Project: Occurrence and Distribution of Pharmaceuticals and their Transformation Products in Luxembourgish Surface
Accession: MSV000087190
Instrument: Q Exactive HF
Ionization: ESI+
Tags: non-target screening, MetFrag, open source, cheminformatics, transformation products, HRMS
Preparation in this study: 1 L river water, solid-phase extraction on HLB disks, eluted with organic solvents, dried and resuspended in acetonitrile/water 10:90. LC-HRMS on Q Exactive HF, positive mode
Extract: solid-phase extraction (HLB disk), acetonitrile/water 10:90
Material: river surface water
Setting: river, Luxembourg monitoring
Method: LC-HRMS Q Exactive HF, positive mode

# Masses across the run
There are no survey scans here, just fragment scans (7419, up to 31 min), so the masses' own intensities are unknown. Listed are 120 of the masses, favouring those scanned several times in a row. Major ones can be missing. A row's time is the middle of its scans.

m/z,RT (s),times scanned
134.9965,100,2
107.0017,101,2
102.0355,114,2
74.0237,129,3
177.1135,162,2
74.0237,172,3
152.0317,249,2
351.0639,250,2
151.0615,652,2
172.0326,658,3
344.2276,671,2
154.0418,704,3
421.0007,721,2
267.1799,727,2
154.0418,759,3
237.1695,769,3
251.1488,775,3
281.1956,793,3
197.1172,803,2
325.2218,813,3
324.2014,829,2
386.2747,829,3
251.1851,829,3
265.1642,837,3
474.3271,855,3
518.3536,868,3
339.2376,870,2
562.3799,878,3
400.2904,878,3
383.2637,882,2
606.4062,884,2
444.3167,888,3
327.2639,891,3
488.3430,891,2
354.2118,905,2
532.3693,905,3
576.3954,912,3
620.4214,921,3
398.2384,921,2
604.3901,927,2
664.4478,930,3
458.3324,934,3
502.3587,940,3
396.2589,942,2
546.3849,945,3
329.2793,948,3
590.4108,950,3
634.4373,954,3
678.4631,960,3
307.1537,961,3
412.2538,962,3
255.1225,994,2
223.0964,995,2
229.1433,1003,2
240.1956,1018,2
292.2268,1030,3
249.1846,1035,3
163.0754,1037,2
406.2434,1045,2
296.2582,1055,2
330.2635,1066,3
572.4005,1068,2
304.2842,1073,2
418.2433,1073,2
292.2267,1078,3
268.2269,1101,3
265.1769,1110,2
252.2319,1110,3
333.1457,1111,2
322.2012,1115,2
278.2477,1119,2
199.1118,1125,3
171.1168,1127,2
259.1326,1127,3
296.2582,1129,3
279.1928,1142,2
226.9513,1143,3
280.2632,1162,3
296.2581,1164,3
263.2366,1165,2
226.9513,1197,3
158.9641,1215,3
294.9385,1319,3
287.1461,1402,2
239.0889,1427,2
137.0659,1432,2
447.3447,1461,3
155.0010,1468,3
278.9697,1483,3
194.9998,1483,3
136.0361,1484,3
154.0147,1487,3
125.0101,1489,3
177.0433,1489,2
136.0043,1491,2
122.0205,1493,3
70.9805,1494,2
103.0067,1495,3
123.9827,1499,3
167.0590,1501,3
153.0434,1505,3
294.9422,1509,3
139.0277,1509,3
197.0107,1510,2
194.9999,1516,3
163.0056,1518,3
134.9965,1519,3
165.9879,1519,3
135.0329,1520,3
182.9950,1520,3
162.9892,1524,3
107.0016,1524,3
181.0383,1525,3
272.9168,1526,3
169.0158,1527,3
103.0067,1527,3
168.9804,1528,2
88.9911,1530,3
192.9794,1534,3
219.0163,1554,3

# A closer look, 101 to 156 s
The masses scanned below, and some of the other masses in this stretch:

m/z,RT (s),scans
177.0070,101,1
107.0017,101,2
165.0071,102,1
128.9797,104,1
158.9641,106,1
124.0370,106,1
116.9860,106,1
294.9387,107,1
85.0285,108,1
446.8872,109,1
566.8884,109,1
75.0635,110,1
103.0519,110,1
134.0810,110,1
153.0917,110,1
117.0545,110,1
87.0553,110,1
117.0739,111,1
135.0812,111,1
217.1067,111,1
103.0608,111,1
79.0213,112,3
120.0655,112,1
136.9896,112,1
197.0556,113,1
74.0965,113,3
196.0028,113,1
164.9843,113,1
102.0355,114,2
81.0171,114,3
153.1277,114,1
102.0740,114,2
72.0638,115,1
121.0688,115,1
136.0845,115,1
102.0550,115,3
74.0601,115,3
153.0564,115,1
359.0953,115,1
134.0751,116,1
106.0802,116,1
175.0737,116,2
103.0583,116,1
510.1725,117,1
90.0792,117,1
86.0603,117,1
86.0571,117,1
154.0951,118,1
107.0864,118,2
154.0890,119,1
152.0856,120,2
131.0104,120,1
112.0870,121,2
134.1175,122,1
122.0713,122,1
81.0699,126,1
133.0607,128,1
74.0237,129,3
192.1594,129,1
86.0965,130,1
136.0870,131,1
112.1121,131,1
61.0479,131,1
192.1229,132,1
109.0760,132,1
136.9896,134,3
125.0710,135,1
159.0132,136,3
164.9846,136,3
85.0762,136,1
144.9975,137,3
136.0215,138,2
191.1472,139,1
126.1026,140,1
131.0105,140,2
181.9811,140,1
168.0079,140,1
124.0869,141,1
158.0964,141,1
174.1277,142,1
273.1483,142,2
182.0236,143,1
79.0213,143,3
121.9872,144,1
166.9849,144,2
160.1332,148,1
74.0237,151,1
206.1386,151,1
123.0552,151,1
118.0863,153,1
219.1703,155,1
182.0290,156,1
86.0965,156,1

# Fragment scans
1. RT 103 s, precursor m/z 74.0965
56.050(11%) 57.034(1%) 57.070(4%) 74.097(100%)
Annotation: Ion formula C4H12N+; adduct and structure open.

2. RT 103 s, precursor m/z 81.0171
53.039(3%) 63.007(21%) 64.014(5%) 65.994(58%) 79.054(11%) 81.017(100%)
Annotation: Precursor loses H2O to 63.007. No formula scored well. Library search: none.

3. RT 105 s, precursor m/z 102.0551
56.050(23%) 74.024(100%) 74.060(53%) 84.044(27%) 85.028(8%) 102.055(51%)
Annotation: [M+H]+ of C4H7NO2, probably Homoserine lactone, NC1CCOC1=O. Likely class: Carboxylic acids and derivatives.
Structure candidates for C4H7NO2 [M+H]+, most likely first:
Homoserine lactone, NC1CCOC1=O 0.76
something else 0.24
Peak formulas, by exact mass:
56.050 C3H6N+ (loss of CH2O2)
74.024 C2H4NO2+ (loss of C2H4)
74.060 C3H8NO+ (loss of CO)
84.044 C4H6NO+ (loss of H2O)
85.028 C4H5O2+ (loss of NH3)
102.055 C4H8NO2+ precursor

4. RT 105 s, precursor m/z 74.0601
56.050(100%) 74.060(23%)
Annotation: Ion formula C3H8NO+; adduct and structure open. May be an in-source fragment.
Peak formulas, by exact mass:
56.050 C3H6N+ (loss of H2O)
74.060 C3H8NO+ precursor

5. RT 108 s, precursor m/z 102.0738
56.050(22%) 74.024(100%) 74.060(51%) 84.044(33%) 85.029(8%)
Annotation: No formula scored well. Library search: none.

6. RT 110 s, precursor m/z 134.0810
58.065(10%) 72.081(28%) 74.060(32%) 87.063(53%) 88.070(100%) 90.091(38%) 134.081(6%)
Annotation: Best ion formula, uncertain: C5H12NO3+.

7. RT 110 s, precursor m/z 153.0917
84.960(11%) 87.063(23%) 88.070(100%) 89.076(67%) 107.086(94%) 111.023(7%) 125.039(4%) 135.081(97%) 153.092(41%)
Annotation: Best ion formula, uncertain: C9H13O2+. Another ion of the same compound would help confirm this.

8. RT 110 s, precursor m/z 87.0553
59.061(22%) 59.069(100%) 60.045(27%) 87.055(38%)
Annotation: Precursor loses HCN to 60.045, CO to 59.061. Small ions: 60.045 C2H6NO+, 59.061 C2H7N2+. No formula scored well. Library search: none.

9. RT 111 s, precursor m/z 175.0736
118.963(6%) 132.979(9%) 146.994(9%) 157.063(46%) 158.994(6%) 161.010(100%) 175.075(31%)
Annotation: C11H11O2+; most likely C11H10O2 as [M+H]+. No structure assigned.

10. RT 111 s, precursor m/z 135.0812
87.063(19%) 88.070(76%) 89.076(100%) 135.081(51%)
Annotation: Best ion formula, uncertain: C9H11O+. This scan alone may not settle the call.

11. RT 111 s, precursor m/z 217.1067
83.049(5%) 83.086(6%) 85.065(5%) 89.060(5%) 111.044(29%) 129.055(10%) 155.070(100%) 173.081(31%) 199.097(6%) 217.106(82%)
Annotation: Tentatively Lactone G (AA-DEG), O=C1CCCCC(=O)OCCOCCO1 or a related isomer (C10H16O5, [M+H]+).
Structure candidates for C10H16O5 [M+H]+, most likely first:
Lactone G (AA-DEG), O=C1CCCCC(=O)OCCOCCO1 0.47
something else 0.53
Peak formulas, by exact mass:
83.049 C5H7O+
83.086 C6H11+
85.065 C5H9O+
89.060 C4H9O2+
111.044 C6H7O2+
129.055 C6H9O3+ (loss of C4H8O2)
155.070 C8H11O3+ (loss of C2H6O2)
173.081 C8H13O4+ (loss of C2H4O)
199.097 C10H15O4+ (loss of H2O)
217.106 C10H17O5+ precursor

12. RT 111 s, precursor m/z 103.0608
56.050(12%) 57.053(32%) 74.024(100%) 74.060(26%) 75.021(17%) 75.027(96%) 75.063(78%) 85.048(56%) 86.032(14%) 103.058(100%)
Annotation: No formula scored well. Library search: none.

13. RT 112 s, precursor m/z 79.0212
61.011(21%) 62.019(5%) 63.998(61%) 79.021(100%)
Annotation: Best structure, with high confidence: Dimethyl sulfoxide, C[S+](C)[O-] (C2H6OS, [M+H]+).
Structure candidates for C2H6OS [M+H]+, most likely first:
Dimethyl sulfoxide, C[S+](C)[O-] 0.90
something else 0.10
Peak formulas, by exact mass:
61.011 C2H5S+ (loss of H2O)
79.021 C2H7OS+ precursor

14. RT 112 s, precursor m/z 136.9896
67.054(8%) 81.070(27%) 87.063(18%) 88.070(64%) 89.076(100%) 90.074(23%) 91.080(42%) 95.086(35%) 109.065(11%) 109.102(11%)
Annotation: No formula scored well. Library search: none.

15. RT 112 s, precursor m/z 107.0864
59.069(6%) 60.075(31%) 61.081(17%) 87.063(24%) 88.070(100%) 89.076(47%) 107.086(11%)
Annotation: Best ion formula, uncertain: C8H11+. This scan alone may not settle the call. Some main peaks are unassigned, so the spectrum may be mixed.

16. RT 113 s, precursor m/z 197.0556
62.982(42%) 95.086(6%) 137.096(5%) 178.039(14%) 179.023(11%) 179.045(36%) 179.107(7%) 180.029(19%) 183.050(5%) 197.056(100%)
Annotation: Comes out with scan 9, and together they fit one molecule, C11H10O2, as [M+H]+ there and [M+Na]+ here. Without that clue: Precursor loses NH3 to 180.029, H2O to 179.045. No formula scored well. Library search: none.

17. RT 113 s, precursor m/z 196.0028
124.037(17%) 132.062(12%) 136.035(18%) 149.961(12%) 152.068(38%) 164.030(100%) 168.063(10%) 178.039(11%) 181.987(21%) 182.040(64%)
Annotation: Likely iron adduct ion: FeC4H12O5+. This scan alone may not settle the call.

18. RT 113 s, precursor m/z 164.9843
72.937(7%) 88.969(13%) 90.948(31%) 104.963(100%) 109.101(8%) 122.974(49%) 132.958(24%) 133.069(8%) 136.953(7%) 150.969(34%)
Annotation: Likely iron adduct ion: FeC3H9O4+.

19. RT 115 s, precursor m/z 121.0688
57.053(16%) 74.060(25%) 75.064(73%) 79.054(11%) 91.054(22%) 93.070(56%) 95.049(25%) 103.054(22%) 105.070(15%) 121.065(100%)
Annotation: Ion formula C4H10NO3+; adduct and structure open. The selected precursor is its M+1 isotope peak.

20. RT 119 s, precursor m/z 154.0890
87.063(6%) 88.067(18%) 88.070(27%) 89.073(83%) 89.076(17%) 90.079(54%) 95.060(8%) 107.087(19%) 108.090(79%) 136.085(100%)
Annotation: Small ions: 107.087 C8H11+. No formula scored well. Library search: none.

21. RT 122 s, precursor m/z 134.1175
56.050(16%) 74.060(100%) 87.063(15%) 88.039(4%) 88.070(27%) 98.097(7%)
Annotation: C6H16NO2+; most likely C6H15NO2 as [M+H]+. No structure assigned.
Structure candidates for C6H15NO2 [M+H]+, most likely first:
CC(C)NC(C)C(O)O (in silico) 0.10
Diisopropanolamine, CC(O)CNCC(C)O 0.09
4-(2-hydroxyethylamino)butan-2-ol, CC(O)CCNCCO 0.03
something else 0.78
Peak formulas, by exact mass:
56.050 C3H6N+
74.060 C3H8NO+ (loss of C3H8O)
98.097 C6H12N+ (loss of 2 H2O)

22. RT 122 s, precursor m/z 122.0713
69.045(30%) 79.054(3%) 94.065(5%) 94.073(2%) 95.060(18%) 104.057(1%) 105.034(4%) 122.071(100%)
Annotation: C6H8N3+; most likely C6H7N3 as [M+H]+. No structure assigned.
Peak formulas, by exact mass:
69.045 C3H5N2+ (loss of C3H3N)
95.060 C5H7N2+ (loss of HCN)
122.071 C6H8N3+ precursor

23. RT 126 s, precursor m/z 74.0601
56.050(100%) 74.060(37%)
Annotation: Ion formula C3H8NO+; adduct and structure open. May be an in-source fragment.
Peak formulas, by exact mass:
56.050 C3H6N+ (loss of H2O)
74.060 C3H8NO+ precursor

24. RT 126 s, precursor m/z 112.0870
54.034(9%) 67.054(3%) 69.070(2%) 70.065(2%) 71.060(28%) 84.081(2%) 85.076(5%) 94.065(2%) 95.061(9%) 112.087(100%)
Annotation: Ion formula C5H10N3+; adduct and structure open.
Peak formulas, by exact mass:
54.034 C3H4N+ (loss of C2H6N2)
70.065 C4H8N+ (loss of CH2N2)
71.060 C3H7N2+ (loss of C2H3N)
85.076 C4H9N2+ (loss of HCN)
95.061 C5H7N2+ (loss of NH3)
112.087 C5H10N3+ precursor

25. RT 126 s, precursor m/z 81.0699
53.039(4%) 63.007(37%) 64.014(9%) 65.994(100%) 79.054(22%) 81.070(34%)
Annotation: Ion formula C6H9+; adduct and structure open. May be an in-source fragment.

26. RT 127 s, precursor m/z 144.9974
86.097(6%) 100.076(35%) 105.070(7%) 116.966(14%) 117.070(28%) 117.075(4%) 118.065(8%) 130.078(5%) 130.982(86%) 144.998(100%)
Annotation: Reads as inorganic or metal-containing ion. This scan alone may not settle the call.

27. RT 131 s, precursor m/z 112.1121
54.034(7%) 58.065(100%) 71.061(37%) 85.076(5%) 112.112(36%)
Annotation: Ion formula C7H14N+; adduct and structure open.
Structure candidates for C7H14N [M]+, most likely first:
1,1-dimethyl-3,6-dihydro-2H-pyridin-1-ium, C[N+]1(C)CC=CCC1 0.41
C=CC1CC[N+]1(C)C (in silico) 0.03
something else 0.56
Peak formulas, by exact mass:
54.034 C3H4N+ (loss of C4H10)
58.065 C3H8N+ (loss of C4H6)
112.112 C7H14N+ precursor

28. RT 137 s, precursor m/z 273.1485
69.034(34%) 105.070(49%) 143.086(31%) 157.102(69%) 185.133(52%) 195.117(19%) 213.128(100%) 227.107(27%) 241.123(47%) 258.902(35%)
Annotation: Best ion formula, uncertain: C17H21O3+.
Peak formulas, by exact mass:
69.034 C4H5O+
105.070 C8H9+
143.086 C11H11+
157.102 C12H13+
185.133 C14H17+ (loss of C3H4O3)
195.117 C15H15+ (loss of C2H6O3)
213.128 C15H17O+ (loss of C2H4O2)
227.107 C15H15O2+ (loss of C2H6O)
241.123 C16H17O2+ (loss of CH4O)

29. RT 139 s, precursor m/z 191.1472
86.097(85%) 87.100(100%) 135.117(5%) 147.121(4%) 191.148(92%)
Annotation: Ion formula C9H20NO3+; adduct and structure open. The selected precursor is its M+1 isotope peak.

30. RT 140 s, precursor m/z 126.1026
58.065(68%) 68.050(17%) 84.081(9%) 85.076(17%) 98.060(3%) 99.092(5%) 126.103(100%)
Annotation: C6H12N3+; most likely C6H11N3 as [M+H]+. No structure assigned.
Structure candidates for C6H11N3 [M+H]+, most likely first:
3,5,6-trimethyl-2,5-dihydro-1,2,4-triazine, CC1=NC(C)C(C)=NN1 0.10
2,4,4-trimethyl-1H-1,3,5-triazine, CC1=NC(C)(C)N=CN1 0.07
5-ethyl-3-methyl-2,5-dihydro-1,2,4-triazine, CCC1C=NNC(C)=N1 0.03
2-methyl-4,6-dimethylidene-1,3,5-triazinane, C=C1NC(=C)NC(C)N1 0.03
something else 0.77
Peak formulas, by exact mass:
58.065 C3H8N+ (loss of C3H4N2)
68.050 C4H6N+ (loss of C2H6N2)
84.081 C5H10N+ (loss of CH2N2)
85.076 C4H9N2+ (loss of C2H3N)
99.092 C5H11N2+ (loss of HCN)
126.103 C6H12N3+ precursor

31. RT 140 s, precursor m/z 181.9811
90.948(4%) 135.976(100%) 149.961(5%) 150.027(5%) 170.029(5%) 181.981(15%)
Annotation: C4H9BrNO2+; most likely C4H8BrNO2 as [M+H]+. No structure assigned. Likely class: Carboxylic acids and derivatives.
Peak formulas, by exact mass:
135.976 C3H7BrN+ (loss of CH2O2)
181.981 C4H9BrNO2+ precursor

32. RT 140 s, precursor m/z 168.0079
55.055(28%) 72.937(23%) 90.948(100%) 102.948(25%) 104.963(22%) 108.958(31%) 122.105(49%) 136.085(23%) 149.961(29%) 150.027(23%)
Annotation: Reads as inorganic or metal-containing ion.

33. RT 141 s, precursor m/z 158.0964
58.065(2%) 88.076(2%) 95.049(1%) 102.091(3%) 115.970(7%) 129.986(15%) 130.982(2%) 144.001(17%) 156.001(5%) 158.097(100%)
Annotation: No formula scored well. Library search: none.

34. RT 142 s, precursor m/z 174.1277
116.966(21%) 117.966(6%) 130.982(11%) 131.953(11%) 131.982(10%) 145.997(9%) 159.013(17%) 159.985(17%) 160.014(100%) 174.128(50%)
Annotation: Best ion formula, uncertain: C12H16N+. The call may need more than this one scan. Some main peaks are unassigned, so the spectrum may be mixed.

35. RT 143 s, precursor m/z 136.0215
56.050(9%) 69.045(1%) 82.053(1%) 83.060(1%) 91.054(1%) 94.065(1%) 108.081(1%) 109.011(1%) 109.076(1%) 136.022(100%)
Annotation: Best ion formula, uncertain: C7H6NS+.

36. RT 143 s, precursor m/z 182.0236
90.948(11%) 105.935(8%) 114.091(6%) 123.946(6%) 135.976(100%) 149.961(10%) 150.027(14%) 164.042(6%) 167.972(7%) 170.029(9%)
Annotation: Reads as inorganic or metal-containing ion.

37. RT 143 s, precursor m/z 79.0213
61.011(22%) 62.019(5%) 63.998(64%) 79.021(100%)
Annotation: Best structure, with high confidence: Dimethyl sulfoxide, C[S+](C)[O-] (C2H6OS, [M+H]+).
Structure candidates for C2H6OS [M+H]+, most likely first:
Dimethyl sulfoxide, C[S+](C)[O-] 0.90
something else 0.10
Peak formulas, by exact mass:
61.011 C2H5S+ (loss of H2O)
79.021 C2H7OS+ precursor

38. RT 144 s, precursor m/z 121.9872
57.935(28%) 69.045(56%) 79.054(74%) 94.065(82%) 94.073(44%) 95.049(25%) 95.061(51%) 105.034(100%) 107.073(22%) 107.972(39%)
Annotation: No formula scored well. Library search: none.

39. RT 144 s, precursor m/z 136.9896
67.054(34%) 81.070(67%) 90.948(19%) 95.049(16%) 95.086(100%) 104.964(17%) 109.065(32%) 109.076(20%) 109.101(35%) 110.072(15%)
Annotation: Precursor loses CH4O to 104.964, C2H6O to 90.948. No formula scored well. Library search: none.

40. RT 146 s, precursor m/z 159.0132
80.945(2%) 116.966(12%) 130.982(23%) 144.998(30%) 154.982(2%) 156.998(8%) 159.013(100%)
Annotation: Precursor loses C2H4 to 130.982, C3H6 to 116.966. No formula scored well. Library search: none.

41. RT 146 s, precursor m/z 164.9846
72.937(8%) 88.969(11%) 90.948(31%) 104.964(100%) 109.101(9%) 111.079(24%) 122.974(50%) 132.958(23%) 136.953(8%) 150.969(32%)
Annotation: Likely iron adduct ion: FeC3H9O4+.

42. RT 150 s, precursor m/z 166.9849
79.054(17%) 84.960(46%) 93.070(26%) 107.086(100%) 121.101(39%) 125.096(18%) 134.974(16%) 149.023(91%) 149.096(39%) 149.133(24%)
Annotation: No formula scored well. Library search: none.

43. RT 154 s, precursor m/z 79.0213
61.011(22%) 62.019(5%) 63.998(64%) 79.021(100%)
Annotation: Best structure, with high confidence: Dimethyl sulfoxide, C[S+](C)[O-] (C2H6OS, [M+H]+).
Structure candidates for C2H6OS [M+H]+, most likely first:
Dimethyl sulfoxide, C[S+](C)[O-] 0.90
something else 0.10
Peak formulas, by exact mass:
61.011 C2H5S+ (loss of H2O)
79.021 C2H7OS+ precursor

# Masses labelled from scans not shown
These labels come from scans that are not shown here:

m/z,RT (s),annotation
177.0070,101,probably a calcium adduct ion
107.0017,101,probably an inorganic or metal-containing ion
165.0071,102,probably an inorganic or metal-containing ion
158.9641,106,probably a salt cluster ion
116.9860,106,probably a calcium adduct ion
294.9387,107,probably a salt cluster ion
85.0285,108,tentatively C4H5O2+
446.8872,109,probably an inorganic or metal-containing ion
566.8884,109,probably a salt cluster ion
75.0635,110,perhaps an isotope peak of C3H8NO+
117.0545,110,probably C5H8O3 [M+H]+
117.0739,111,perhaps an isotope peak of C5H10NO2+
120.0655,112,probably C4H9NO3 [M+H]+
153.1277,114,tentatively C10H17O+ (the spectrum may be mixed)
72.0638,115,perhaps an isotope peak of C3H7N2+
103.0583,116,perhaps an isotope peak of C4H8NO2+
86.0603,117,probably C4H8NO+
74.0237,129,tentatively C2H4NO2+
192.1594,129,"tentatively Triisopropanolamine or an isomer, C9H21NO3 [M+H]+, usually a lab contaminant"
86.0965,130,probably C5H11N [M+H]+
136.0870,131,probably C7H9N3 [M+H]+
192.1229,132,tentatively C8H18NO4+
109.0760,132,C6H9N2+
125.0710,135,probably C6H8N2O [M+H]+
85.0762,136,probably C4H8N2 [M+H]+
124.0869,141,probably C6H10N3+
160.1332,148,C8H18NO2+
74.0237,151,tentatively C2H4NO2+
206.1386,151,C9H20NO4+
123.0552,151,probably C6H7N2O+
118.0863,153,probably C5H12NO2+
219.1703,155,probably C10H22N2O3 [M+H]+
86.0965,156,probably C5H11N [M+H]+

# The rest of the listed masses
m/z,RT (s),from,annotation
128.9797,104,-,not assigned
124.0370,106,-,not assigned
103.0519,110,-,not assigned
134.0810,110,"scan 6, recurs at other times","tentatively C5H12NO3+ (perhaps background, or a peak's tail)"
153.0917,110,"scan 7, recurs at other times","tentatively C9H13O2+ (perhaps background, or a peak's tail)"
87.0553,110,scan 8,not assigned
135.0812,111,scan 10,tentatively C9H11O+
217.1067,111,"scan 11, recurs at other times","tentatively Lactone G (AA-DEG) or an isomer, C10H16O5 [M+H]+, usually a lab contaminant (perhaps background, or a peak's tail)"
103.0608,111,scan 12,not assigned
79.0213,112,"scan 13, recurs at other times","Dimethyl sulfoxide, C2H6OS [M+H]+, usually a lab contaminant (perhaps background, or a peak's tail)"
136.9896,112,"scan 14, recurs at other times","not assigned (perhaps background, or a peak's tail)"
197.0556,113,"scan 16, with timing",probably [M+Na]+ of the molecule that gives 175.0737 (C11H10O2)
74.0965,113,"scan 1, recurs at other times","probably C4H12N+ (perhaps background, or a peak's tail)"
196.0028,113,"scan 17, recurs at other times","probably an iron adduct ion (perhaps background, or a peak's tail)"
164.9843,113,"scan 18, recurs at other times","probably an iron adduct ion (perhaps background, or a peak's tail)"
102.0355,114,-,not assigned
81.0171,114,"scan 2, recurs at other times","not assigned (perhaps background, or a peak's tail)"
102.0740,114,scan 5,not assigned
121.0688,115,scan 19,perhaps an isotope peak of C4H10NO3+
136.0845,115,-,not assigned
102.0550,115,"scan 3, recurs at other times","likely Homoserine lactone, C4H7NO2 [M+H]+ (perhaps background, or a peak's tail)"
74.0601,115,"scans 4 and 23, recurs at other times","C3H8NO+ (perhaps background, or a peak's tail)"
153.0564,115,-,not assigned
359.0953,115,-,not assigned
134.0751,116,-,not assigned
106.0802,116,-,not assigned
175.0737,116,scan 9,probably C11H10O2 [M+H]+
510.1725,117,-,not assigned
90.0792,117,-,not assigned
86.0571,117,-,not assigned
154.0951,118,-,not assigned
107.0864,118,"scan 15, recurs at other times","tentatively C8H11+ (the spectrum may be mixed) (perhaps background, or a peak's tail)"
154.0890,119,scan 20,not assigned
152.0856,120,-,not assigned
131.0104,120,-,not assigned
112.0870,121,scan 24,C5H10N3+
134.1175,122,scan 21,probably C6H15NO2 [M+H]+
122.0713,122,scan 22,probably C6H7N3 [M+H]+
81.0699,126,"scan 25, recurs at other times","probably C6H9+ (perhaps background, or a peak's tail)"
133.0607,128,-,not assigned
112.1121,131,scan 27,C7H14N+
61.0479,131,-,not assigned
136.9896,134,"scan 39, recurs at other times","not assigned (perhaps background, or a peak's tail)"
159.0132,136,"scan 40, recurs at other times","not assigned (perhaps background, or a peak's tail)"
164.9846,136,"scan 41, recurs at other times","probably an iron adduct ion (perhaps background, or a peak's tail)"
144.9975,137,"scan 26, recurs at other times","probably an inorganic or metal-containing ion (perhaps background, or a peak's tail)"
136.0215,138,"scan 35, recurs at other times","tentatively C7H6NS+ (perhaps background, or a peak's tail)"
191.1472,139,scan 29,perhaps an isotope peak of C9H20NO3+
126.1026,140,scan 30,probably C6H11N3 [M+H]+
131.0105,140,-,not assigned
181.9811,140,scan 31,probably C4H8BrNO2 [M+H]+
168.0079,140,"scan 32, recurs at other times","probably an inorganic or metal-containing ion (perhaps background, or a peak's tail)"
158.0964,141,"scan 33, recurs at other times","not assigned (perhaps background, or a peak's tail)"
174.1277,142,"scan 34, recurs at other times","tentatively C12H16N+ (the spectrum may be mixed) (perhaps background, or a peak's tail)"
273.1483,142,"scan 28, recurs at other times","tentatively C17H21O3+ (perhaps background, or a peak's tail)"
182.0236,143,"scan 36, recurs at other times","probably an inorganic or metal-containing ion (perhaps background, or a peak's tail)"
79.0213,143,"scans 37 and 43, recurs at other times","Dimethyl sulfoxide, C2H6OS [M+H]+, usually a lab contaminant (perhaps background, or a peak's tail)"
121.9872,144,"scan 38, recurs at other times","not assigned (perhaps background, or a peak's tail)"
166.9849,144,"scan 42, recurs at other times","not assigned (perhaps background, or a peak's tail)"
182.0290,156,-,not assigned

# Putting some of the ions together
- At 116 s, 2 masses probably come from one molecule, C11H10O2: 175.0737 [M+H]+ and 197.0556 [M+Na]+.